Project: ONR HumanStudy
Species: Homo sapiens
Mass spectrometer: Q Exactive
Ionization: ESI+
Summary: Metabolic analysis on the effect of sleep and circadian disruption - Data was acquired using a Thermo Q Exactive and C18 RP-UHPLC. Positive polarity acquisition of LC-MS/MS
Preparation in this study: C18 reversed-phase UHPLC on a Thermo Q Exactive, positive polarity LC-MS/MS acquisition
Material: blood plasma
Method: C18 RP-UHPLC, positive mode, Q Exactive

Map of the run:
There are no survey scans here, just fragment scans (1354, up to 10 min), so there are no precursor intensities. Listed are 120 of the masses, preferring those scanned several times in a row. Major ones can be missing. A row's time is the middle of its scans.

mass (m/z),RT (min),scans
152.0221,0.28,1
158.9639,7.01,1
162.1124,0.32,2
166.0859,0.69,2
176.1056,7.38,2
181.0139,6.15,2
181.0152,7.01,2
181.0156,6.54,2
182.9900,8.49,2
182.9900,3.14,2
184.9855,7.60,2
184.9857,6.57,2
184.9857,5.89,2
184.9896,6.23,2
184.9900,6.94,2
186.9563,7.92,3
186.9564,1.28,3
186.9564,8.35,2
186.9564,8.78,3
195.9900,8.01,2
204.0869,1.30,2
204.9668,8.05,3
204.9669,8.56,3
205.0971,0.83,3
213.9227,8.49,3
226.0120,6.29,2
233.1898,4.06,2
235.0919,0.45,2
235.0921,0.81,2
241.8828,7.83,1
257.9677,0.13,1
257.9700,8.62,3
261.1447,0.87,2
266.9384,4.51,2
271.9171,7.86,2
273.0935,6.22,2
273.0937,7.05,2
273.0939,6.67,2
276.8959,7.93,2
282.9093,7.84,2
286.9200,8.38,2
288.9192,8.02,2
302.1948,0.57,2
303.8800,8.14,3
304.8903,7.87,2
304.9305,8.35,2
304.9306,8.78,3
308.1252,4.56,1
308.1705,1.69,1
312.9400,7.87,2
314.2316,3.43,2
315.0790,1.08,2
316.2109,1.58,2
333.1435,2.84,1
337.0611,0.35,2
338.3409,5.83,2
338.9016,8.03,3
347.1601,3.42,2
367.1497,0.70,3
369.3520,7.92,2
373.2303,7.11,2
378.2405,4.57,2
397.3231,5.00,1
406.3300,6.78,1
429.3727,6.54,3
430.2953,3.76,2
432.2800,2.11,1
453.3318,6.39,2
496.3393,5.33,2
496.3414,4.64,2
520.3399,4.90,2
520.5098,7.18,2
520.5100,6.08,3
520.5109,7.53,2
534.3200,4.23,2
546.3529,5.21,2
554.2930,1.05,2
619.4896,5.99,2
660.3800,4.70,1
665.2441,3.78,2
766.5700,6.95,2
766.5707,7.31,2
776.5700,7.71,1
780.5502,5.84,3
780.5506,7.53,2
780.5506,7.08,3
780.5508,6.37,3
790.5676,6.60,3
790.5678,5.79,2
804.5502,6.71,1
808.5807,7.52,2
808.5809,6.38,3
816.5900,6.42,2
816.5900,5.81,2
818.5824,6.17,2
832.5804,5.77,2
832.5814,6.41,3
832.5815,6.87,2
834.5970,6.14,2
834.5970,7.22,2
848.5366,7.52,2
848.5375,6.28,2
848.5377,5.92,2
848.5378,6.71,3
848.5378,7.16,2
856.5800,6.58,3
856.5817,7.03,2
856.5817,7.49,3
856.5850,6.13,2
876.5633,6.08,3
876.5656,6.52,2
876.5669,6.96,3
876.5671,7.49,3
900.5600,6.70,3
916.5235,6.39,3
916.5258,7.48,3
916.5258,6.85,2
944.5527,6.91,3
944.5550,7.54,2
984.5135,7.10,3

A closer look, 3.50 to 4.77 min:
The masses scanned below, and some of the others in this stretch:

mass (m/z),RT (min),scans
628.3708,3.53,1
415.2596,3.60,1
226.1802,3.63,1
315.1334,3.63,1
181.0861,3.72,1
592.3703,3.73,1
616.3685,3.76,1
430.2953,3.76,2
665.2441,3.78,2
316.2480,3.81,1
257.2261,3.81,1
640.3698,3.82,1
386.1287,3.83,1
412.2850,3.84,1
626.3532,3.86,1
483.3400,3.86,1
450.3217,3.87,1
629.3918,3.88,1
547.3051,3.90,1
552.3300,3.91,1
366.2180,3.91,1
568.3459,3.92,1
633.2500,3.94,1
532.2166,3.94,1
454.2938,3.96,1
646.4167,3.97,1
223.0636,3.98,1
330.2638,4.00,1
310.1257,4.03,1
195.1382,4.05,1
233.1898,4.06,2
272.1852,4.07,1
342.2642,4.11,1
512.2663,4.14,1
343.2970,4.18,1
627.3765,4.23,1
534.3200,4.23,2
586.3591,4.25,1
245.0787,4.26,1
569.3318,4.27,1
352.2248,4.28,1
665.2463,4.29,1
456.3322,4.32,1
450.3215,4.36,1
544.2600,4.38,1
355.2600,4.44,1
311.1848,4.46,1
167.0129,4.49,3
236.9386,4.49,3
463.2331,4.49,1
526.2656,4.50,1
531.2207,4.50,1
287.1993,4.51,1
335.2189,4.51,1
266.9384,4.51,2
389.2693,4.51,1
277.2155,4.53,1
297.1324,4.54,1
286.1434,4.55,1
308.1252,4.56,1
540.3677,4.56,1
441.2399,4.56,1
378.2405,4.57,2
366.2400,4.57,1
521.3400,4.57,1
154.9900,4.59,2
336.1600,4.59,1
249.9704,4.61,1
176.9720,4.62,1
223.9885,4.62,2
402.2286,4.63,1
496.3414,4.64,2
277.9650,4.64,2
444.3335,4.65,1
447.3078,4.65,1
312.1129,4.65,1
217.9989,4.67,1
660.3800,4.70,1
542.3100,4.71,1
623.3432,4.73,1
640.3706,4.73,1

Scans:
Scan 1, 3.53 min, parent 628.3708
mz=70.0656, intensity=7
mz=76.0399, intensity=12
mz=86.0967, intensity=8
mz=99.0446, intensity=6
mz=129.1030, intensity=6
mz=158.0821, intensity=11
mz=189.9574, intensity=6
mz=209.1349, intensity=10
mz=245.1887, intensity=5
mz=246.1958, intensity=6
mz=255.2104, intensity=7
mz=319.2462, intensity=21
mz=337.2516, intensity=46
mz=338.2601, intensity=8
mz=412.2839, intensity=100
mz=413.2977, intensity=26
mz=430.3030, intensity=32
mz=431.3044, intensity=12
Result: C32H54NO11+; most likely C32H53NO11 as [M+H]+. No structure assigned. Confidence 0.94. Class: Steroids and steroid derivatives.
Structure candidates for C32H53NO11 [M+H]+, most likely first:
- CC(CCC(=O)NCC(=O)O)C1CCC2C3C(O)CC4CC(OC5OC(CO)C(O)C(O)C5O)CCC4(C)C3CC(O)C12C (in silico) 15%
- CC(CCC(=O)NCC(=O)O)C1CCC2C3C(OC4OC(CO)C(O)C(O)C4O)CC4CC(O)CCC4(C)C3CC(O)C12C (in silico) 3%
- other 82%
Assigned peaks:
- 337.2516 C24H33O+
- 319.2462 C17H35O5+
- 255.2104 C19H27+
- 245.1887 C17H25O+
- 158.0821 C7H12NO3+
- 99.0446 C5H7O2+
- 86.0967 C5H12N+
- 76.0399 C2H6NO2+
- 70.0656 C4H8N+

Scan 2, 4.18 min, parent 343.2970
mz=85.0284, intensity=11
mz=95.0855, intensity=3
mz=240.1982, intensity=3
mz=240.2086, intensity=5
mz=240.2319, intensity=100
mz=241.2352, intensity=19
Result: The ion is C19H39N2O3+. Confidence 1.00. Class: Carboxylic acids and derivatives.
Assigned peaks:
- 240.2319 C15H30NO+ loss of C4H9NO2
- 85.0284 C4H5O2+

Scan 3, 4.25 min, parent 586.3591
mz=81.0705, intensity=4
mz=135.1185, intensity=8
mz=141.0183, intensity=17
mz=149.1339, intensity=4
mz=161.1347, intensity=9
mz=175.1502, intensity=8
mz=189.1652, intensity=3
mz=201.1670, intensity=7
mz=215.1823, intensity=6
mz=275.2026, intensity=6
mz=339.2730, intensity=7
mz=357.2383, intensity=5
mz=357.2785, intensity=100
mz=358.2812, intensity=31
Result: Tentatively chenodeoxycholoyl-24-O-(beta-glucuronate), CC(CCC(=O)OC1OC(C(=O)O)C(O)C(O)C1O)C1CCC2C3C(O)CC4CC(O)CCC4(C)C3CCC12C or a related isomer (C30H48O10, [M+NH4]+). Confidence 0.51. Class: Steroids and steroid derivatives. This scan alone may not settle the call.
Structure candidates for C30H48O10 [M+NH4]+, most likely first:
- chenodeoxycholoyl-24-O-(beta-glucuronate), CC(CCC(=O)OC1OC(C(=O)O)C(O)C(O)C1O)C1CCC2C3C(O)CC4CC(O)CCC4(C)C3CCC12C 21%
- hyodeoxycholate 6-O-(beta-glucuronate), CC(CCC(=O)O)C1CCC2C3CC(OC4OC(C(=O)O)C(O)C(O)C4O)C4CC(O)CCC4(C)C3CCC12C 8%
- CC(CCC(=O)O)C1CCC2C3C(O)CC4CC(OC5OC(C(=O)O)C(O)C(O)C5O)CCC4(C)C3CCC12C 6%
- deoxycholic acid 3-glucuronide, CC(CCC(=O)O)C1CCC2C3CCC4CC(OC5OC(C(=O)O)C(O)C(O)C5O)CCC4(C)C3CC(O)C12C 5%
- deoxycholoyl-24-O-(beta-glucuronate), CC(CCC(=O)OC1OC(C(=O)O)C(O)C(O)C1O)C1CCC2C3CCC4CC(O)CCC4(C)C3CC(O)C12C 4%
- other 56%
Assigned peaks:
- 357.2785 C24H37O2+
- 275.2026 C18H27O2+
- 141.0183 C6H5O4+

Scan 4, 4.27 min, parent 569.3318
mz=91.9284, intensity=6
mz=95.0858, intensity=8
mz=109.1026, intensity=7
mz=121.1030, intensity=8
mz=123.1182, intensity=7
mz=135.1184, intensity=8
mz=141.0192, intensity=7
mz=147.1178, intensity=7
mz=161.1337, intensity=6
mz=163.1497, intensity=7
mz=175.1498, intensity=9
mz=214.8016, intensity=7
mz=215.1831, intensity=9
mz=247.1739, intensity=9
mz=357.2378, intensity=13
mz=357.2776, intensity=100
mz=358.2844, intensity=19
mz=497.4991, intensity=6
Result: Comes out with scan 3, and together they fit one molecule, C30H48O10, as [M+NH4]+ there and [M+H]+ here. That would make the ion C30H49O10+.
Assigned peaks:
- 357.2776 C24H37O2+
- 161.1337 C12H17+
- 147.1178 C11H15+
- 141.0192 C6H5O4+
- 95.0858 C7H11+

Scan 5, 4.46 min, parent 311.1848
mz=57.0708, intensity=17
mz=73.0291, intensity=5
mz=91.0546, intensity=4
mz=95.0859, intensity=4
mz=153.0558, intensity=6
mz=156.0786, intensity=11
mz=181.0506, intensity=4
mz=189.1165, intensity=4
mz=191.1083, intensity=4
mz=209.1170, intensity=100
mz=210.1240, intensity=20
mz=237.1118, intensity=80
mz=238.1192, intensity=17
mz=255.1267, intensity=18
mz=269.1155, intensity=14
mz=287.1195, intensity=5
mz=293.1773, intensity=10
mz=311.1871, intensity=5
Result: C17H27O5+; most likely C17H26O5 as [M+H]+. No structure assigned. Confidence 0.79.
Assigned peaks:
- 311.1871 C17H27O5+ precursor
- 237.1118 C13H17O4+ loss of C4H10O
- 209.1170 C12H17O3+ loss of C5H10O2
- 153.0558 C8H9O3+ loss of C9H18O2
- 95.0859 C7H11+
- 91.0546 C7H7+
- 73.0291 C3H5O2+
- 57.0708 C4H9+

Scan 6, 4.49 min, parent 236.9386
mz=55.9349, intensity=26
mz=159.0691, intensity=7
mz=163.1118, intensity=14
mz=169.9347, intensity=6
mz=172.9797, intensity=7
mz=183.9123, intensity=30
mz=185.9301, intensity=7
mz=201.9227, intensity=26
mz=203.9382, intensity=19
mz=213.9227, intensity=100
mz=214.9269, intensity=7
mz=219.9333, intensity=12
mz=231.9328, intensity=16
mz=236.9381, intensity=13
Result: Likely inorganic or metal-containing ion. Confidence 0.80.

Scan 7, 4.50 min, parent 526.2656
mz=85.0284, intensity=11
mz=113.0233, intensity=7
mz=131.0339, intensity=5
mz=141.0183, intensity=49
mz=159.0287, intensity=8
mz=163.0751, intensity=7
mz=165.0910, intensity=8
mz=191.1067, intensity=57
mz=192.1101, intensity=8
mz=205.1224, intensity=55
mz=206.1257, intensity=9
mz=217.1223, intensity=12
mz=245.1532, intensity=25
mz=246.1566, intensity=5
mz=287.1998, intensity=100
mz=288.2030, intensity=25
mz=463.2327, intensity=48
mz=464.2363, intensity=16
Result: C26H40NO10+; most likely C26H36O10 as [M+NH4]+. No structure assigned. Confidence 0.88.
Assigned peaks:
- 463.2327 C25H35O8+ loss of CH5NO2
- 287.1998 C19H27O2+
- 245.1532 C16H21O2+
- 217.1223 C14H17O2+
- 205.1224 C13H17O2+
- 191.1067 C12H15O2+
- 165.0910 C10H13O2+
- 163.0751 C10H11O2+
- 159.0287 C6H7O5+
- 141.0183 C6H5O4+
- 131.0339 C5H7O4+
- 113.0233 C5H5O3+
- 85.0284 C4H5O2+

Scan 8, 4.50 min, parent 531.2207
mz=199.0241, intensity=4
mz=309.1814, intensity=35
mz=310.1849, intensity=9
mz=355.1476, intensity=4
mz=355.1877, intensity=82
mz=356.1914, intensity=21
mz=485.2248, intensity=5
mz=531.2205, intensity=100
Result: Appears at about the same time as scan 7, and the two masses fit one molecule, C26H36O10, as [M+NH4]+ there and [M+Na]+ here. The ion is then C26H36NaO10+.
Assigned peaks:
- 531.2205 C26H36NaO10+ precursor
- 355.1877 C20H28NaO4+ loss of C6H8O6
- 309.1814 C19H26NaO2+
- 199.0241 C8H7O6+

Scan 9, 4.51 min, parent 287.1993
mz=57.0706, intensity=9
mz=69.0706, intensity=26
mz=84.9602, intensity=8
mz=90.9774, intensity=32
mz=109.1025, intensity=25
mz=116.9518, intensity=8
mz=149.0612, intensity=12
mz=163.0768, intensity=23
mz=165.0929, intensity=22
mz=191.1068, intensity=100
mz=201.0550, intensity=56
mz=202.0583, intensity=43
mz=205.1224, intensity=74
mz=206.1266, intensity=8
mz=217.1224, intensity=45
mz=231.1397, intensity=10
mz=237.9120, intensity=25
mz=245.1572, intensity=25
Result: The ion is C19H27O2+. Confidence 0.99.
Assigned peaks:
- 231.1397 C15H19O2+ loss of C4H8
- 217.1224 C14H17O2+ loss of C5H10
- 205.1224 C13H17O2+ loss of C6H10
- 191.1068 C12H15O2+ loss of C7H12
- 109.1025 C8H13+ loss of C11H14O2
- 69.0706 C5H9+
- 57.0706 C4H9+

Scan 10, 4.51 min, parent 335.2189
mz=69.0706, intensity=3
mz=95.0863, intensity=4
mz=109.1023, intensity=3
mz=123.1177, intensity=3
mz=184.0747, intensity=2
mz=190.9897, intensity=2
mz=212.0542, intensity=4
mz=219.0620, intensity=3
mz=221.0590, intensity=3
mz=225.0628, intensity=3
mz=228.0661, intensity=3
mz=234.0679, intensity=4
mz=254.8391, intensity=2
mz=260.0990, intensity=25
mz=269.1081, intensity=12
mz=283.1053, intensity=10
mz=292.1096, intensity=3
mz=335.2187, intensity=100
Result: Tentative composition C20H31O4+. This scan alone may not settle the call.

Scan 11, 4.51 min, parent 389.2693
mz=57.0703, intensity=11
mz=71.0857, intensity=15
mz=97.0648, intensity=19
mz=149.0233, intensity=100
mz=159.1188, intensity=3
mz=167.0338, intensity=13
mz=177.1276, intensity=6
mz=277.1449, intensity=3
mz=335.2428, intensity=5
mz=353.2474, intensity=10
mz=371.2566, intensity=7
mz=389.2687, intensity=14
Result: The ion is C24H37O4+. Confidence 0.99.
Assigned peaks:
- 389.2687 C24H37O4+ precursor
- 371.2566 C24H35O3+ loss of H2O
- 353.2474 C24H33O2+ loss of 2 H2O
- 177.1276 C12H17O+
- 167.0338 C8H7O4+
- 149.0233 C8H5O3+
- 97.0648 C6H9O+
- 71.0857 C5H11+
- 57.0703 C4H9+

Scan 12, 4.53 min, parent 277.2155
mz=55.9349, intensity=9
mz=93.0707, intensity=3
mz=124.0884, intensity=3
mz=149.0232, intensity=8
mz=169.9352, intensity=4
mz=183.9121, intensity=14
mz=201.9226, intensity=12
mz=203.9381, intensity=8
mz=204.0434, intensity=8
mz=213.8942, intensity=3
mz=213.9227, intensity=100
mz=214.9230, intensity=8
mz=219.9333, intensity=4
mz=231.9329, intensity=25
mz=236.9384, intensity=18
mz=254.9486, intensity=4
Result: Tentative composition C18H29O2+. Much of the strong signal is not assigned to this ion.

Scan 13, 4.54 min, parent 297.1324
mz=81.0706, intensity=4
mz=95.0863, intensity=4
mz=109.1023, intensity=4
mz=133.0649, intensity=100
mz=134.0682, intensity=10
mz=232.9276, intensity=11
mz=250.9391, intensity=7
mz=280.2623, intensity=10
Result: C15H21O6+; most likely C15H20O6 as [M+H]+. No structure assigned. Confidence 0.84.
Assigned peaks:
- 133.0649 C9H9O+ loss of C6H12O5
- 95.0863 C7H11+
- 81.0706 C6H9+

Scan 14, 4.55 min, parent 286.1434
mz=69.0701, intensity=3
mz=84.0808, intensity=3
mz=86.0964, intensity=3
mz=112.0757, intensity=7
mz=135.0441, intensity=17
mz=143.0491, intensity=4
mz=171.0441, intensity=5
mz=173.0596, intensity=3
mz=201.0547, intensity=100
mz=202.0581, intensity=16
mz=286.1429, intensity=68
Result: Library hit: Piperine; C17H19NO3; [M+H]+; O=C(C=CC=Cc1ccc2c(c1)OCO2)N1CCCCC1. Belongs to Alkaloids and derivatives.
Assigned peaks:
- 286.1429 C17H20NO3+ precursor
- 201.0547 C12H9O3+ loss of C5H11N
- 173.0596 C11H9O2+ loss of C6H11NO
- 171.0441 C11H7O2+ loss of C6H13NO
- 143.0491 C10H7O+ loss of C7H13NO2
- 135.0441 C8H7O2+ loss of C9H13NO
- 112.0757 C6H10NO+ loss of C11H10O2
- 86.0964 C5H12N+
- 84.0808 C5H10N+ tetrahydropyridinium (piperidine type)
- 69.0701 C5H9+

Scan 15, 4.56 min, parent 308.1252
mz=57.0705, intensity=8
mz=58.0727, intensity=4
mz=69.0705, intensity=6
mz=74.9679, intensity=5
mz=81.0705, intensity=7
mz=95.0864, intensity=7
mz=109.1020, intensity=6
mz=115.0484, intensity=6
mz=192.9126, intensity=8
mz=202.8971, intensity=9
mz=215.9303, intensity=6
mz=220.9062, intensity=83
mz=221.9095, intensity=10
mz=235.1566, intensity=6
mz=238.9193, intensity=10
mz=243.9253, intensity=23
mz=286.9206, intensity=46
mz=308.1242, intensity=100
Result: Elutes with scan 14, and together they fit one molecule, C17H19NO3, as [M+H]+ there and [M+Na]+ here. That would make the ion C17H19NNaO3+.

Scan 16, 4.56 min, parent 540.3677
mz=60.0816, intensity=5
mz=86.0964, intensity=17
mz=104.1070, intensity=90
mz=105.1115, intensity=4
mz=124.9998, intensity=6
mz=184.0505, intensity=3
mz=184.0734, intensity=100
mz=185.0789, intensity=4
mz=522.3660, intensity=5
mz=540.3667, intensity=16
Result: C26H55NO8P+; most likely C26H54NO8P as [M+H]+. No structure assigned. Confidence 0.93. Class: Glycerophospholipids.
Assigned peaks:
- 540.3667 C26H55NO8P+ precursor
- 184.0734 C5H15NO4P+
- 124.9998 C2H6O4P+
- 104.1070 C5H14NO+
- 86.0964 C5H12N+
- 60.0816 C3H10N+

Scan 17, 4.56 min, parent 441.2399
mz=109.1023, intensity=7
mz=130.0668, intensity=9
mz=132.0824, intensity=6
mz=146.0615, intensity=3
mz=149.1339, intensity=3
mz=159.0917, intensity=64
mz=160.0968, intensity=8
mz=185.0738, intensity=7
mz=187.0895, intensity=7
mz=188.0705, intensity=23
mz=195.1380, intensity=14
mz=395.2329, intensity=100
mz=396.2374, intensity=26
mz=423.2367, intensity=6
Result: Losses from the precursor: CH2O2 to 395.2329. Low-mass fragments fit 109.1023 C8H13+.

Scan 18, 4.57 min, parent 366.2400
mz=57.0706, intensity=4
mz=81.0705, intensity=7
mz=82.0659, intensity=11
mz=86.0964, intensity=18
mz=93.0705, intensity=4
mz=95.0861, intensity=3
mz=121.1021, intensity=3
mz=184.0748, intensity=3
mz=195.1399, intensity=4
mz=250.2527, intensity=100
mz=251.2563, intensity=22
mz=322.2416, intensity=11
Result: C17H37NO5P+; most likely C17H36NO5P as [M+H]+. No structure assigned.

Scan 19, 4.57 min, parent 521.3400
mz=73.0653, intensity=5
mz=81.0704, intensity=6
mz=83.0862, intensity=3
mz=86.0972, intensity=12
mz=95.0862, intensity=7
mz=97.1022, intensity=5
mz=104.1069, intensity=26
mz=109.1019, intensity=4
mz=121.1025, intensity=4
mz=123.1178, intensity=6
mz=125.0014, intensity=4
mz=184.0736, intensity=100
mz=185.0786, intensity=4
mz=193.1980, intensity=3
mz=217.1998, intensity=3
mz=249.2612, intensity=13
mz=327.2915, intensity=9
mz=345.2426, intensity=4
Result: Low-mass fragments fit 123.1178 C9H15+, 104.1069 C5H14NO+, 97.1022 C7H13+, 95.0862 C7H11+, 86.0972 C5H12N+, 81.0704 C6H9+.

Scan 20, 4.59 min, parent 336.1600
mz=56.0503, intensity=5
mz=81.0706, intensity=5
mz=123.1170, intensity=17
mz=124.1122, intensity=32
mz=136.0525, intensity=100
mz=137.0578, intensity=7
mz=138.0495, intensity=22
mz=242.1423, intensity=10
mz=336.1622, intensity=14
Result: Low-mass fragments fit 124.1122 C8H14N+, 123.1170 C9H15+, 81.0706 C6H9+.

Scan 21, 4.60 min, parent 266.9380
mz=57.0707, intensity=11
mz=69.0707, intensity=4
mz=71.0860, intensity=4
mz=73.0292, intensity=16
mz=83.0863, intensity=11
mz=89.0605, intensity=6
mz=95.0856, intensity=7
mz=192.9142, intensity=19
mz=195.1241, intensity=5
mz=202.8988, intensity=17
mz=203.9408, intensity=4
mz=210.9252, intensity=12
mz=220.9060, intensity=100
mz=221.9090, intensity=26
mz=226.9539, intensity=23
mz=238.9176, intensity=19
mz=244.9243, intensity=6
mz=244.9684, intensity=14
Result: Likely inorganic or metal-containing ion. Confidence 0.80.

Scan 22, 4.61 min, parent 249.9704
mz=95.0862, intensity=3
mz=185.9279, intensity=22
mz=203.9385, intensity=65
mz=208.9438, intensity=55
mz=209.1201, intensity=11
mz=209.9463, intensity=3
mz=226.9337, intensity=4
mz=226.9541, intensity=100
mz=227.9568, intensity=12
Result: Likely inorganic or metal-containing ion. Confidence 0.80.

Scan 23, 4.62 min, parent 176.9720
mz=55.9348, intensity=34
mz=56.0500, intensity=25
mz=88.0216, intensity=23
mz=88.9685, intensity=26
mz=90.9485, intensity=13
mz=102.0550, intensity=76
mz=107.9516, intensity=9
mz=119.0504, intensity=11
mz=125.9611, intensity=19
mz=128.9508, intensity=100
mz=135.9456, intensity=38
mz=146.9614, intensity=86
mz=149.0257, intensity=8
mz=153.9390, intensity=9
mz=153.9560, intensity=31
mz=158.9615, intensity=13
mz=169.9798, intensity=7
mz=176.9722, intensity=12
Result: Likely inorganic or metal-containing ion. Confidence 0.80.

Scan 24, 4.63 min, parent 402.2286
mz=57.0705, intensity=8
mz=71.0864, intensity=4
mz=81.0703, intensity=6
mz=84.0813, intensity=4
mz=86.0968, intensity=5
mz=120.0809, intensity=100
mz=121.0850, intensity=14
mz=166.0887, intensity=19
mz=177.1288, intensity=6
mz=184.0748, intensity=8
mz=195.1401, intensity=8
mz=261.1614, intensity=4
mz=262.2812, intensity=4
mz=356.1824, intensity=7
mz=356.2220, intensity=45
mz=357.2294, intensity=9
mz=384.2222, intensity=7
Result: C23H32NO5+; most likely C23H31NO5 as [M+H]+. No structure assigned. Confidence 0.87. Class: Carboxylic acids and derivatives.
Assigned peaks:
- 356.2220 C22H30NO3+ loss of CH2O2
- 184.0748 C12H10NO+
- 177.1288 C12H17O+
- 120.0809 C8H10N+
- 86.0968 C5H12N+
- 81.0703 C6H9+
- 71.0864 C5H11+
- 57.0705 C4H9+

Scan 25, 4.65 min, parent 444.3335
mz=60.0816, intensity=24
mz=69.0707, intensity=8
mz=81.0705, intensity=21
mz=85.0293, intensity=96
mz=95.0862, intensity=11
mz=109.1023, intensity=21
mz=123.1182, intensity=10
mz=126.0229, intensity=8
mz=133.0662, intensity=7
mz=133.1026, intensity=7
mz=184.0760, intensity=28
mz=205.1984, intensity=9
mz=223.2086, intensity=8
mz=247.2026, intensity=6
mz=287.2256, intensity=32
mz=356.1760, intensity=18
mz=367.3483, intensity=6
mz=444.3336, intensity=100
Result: [M+H]+ of CAR 17:1;O2, C24H45NO6 (rule-based lipid annotation).
Assigned peaks:
- 444.3336 C24H46NO6+ precursor
- 184.0760 C12H10NO+
- 109.1023 C8H13+
- 95.0862 C7H11+
- 85.0293 C4H5O2+
- 81.0705 C6H9+
- 69.0707 C5H9+
- 60.0816 C3H10N+

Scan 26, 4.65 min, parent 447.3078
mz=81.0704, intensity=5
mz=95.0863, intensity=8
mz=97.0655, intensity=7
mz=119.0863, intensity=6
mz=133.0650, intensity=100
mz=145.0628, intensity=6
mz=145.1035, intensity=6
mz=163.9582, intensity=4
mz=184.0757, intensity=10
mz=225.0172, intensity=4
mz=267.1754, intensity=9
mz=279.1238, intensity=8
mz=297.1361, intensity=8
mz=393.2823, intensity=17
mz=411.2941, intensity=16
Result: C27H43O5+; most likely C27H42O5 as [M+H]+. No structure assigned. Confidence 0.72. Class: Steroids and steroid derivatives. This scan alone may not settle the call.
Structure candidates for C27H42O5 [M+H]+, most likely first:
- 7alpha,12alpha-dihydroxy-3-oxocholest-4-en-27-oic acid, CC(CCCC(C)C1CCC2C3C(O)CC4=CC(=O)CCC4(C)C3CC(O)C12C)C(=O)O 28%
- CC(CCC(O)C(C)C(=O)O)C1CCC2C3C(O)CC4=CC(=O)CCC4(C)C3CCC12C 6%
- other 66%
Assigned peaks:
- 279.1238 C15H19O5+ loss of C12H24
- 133.0650 C9H9O+
- 119.0863 C9H11+
- 97.0655 C6H9O+
- 95.0863 C7H11+
- 81.0704 C6H9+

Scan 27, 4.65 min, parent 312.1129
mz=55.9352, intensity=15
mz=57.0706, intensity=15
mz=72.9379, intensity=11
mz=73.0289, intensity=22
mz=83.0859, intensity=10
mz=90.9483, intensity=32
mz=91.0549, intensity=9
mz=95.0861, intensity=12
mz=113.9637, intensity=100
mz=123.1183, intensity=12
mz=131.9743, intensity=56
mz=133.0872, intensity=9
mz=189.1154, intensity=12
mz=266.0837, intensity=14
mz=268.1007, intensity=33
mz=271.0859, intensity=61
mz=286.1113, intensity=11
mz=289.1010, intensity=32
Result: Low-mass fragments fit 95.0861 C7H11+, 91.0549 C7H7+, 83.0859 C6H11+, 73.0289 C3H5O2+, 57.0706 C4H9+.

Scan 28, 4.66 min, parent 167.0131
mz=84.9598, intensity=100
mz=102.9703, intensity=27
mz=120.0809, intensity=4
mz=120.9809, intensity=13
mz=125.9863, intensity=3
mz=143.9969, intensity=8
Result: Likely inorganic or metal-containing ion. Confidence 0.80.

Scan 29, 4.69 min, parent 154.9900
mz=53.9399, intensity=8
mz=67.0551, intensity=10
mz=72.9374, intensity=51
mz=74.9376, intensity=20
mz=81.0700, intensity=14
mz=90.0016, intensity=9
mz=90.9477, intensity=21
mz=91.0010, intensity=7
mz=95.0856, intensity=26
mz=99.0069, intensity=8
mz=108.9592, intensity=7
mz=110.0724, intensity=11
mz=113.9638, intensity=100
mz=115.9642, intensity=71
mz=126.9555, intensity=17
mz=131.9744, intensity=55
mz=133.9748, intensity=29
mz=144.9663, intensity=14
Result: Likely inorganic or metal-containing ion. Confidence 0.80.

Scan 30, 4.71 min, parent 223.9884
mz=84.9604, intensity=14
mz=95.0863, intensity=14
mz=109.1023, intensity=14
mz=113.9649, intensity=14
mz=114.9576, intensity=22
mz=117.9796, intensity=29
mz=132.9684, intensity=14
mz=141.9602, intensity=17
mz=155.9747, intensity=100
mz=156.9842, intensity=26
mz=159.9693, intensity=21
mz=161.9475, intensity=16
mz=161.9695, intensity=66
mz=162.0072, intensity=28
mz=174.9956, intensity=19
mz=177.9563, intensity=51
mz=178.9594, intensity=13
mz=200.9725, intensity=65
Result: Likely inorganic or metal-containing ion. This scan alone may not settle the call. Confidence 0.78.

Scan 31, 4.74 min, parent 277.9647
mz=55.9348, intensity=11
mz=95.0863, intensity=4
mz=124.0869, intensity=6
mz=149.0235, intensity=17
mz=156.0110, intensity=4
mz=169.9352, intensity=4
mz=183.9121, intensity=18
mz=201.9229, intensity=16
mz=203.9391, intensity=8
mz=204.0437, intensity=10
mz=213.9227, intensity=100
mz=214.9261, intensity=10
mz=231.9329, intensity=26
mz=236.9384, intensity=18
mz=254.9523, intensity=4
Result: Likely inorganic or metal-containing ion. Confidence 0.80.

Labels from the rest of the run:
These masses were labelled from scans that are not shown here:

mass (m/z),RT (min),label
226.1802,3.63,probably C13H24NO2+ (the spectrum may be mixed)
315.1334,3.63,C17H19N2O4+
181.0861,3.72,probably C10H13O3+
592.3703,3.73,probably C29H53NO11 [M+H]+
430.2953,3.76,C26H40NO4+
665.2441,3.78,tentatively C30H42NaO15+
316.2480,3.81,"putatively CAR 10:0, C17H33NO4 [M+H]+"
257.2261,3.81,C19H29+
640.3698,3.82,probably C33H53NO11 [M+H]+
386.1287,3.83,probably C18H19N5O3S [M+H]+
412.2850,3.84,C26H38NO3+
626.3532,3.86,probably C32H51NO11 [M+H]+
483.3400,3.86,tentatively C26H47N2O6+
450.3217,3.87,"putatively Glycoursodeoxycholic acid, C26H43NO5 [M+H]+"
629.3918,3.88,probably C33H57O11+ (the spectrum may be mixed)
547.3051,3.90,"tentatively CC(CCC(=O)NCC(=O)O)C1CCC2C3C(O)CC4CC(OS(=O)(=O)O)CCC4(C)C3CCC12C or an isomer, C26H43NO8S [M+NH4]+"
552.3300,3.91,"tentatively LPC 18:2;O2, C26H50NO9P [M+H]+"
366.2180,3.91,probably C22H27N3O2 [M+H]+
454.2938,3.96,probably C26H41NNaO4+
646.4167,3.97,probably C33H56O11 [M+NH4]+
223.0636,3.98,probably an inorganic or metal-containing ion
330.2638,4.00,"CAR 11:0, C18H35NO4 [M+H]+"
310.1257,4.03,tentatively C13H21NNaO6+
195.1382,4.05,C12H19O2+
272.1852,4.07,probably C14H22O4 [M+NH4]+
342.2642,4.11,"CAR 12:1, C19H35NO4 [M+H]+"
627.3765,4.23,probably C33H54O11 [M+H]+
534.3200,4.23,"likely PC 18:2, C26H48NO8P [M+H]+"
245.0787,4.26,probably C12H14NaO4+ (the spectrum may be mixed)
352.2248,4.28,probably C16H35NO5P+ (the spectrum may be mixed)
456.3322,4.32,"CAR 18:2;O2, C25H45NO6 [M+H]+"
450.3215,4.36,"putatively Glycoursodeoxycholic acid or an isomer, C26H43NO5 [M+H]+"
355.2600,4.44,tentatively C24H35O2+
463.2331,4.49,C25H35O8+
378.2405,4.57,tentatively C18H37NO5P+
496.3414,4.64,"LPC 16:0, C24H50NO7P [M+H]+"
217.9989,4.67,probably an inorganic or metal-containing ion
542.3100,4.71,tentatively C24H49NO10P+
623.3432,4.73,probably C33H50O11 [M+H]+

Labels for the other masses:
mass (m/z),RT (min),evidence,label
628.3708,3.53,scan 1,probably C32H53NO11 [M+H]+
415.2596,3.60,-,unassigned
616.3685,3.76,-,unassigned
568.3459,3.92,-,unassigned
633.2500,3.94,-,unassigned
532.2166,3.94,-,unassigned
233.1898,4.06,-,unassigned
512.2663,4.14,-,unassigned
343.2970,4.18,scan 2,C19H39N2O3+
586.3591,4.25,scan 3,"tentatively chenodeoxycholoyl-24-O-(beta-glucuronate) or an isomer, C30H48O10 [M+NH4]+"
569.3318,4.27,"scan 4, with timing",probably [M+H]+ of the molecule that gives 586.3591 (tentatively chenodeoxycholoyl-24-O-(beta-glucuronate) or an isomer)
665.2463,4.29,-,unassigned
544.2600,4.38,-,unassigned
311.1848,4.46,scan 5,probably C17H26O5 [M+H]+
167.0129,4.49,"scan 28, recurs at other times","probably an inorganic or metal-containing ion (perhaps background, or a peak's tail)"
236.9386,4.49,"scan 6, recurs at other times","probably an inorganic or metal-containing ion (perhaps background, or a peak's tail)"
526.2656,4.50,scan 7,probably C26H36O10 [M+NH4]+
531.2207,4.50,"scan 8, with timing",probably [M+Na]+ of the molecule that gives 526.2656 (C26H36O10)
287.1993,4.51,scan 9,C19H27O2+
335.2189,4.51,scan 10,tentatively C20H31O4+
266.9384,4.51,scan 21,probably an inorganic or metal-containing ion
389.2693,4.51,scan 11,C24H37O4+
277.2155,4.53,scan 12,tentatively C18H29O2+ (the spectrum may be mixed)
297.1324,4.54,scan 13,probably C15H20O6 [M+H]+
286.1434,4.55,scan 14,"putatively Piperine, C17H19NO3 [M+H]+"
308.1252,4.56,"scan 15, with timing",probably [M+Na]+ of the molecule that gives 286.1434 (putatively Piperine)
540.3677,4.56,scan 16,probably C26H54NO8P [M+H]+
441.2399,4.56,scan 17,unassigned
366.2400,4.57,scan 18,probably C17H36NO5P [M+H]+
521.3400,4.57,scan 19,unassigned
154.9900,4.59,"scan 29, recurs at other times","probably an inorganic or metal-containing ion (perhaps background, or a peak's tail)"
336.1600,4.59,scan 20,unassigned
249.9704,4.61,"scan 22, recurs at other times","probably an inorganic or metal-containing ion (perhaps background, or a peak's tail)"
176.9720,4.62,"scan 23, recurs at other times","probably an inorganic or metal-containing ion (perhaps background, or a peak's tail)"
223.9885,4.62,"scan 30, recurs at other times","probably an inorganic or metal-containing ion (perhaps background, or a peak's tail)"
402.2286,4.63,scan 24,probably C23H31NO5 [M+H]+
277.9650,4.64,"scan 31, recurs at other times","probably an inorganic or metal-containing ion (perhaps background, or a peak's tail)"
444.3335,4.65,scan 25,"CAR 17:1;O2, C24H45NO6 [M+H]+"
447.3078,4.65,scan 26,probably C27H42O5 [M+H]+
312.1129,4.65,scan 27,unassigned
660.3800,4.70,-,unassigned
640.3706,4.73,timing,probably [M+NH4]+ of the molecule that gives 623.3432 (C33H50O11)

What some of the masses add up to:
- At 4.25 min, 2 masses probably come from one molecule, tentatively chenodeoxycholoyl-24-O-(beta-glucuronate) or an isomer (C30H48O10): 586.3591 [M+NH4]+ and 569.3318 [M+H]+.
- At 4.50 min, 2 masses probably come from one molecule, C26H36O10: 526.2656 [M+NH4]+ and 531.2207 [M+Na]+.
- At 4.55 min, 2 masses probably come from one molecule, putatively Piperine (C17H19NO3): 286.1434 [M+H]+ and 308.1252 [M+Na]+.
- At 4.73 min, 2 masses probably come from one molecule, C33H50O11: 623.3432 [M+H]+ and 640.3706 [M+NH4]+.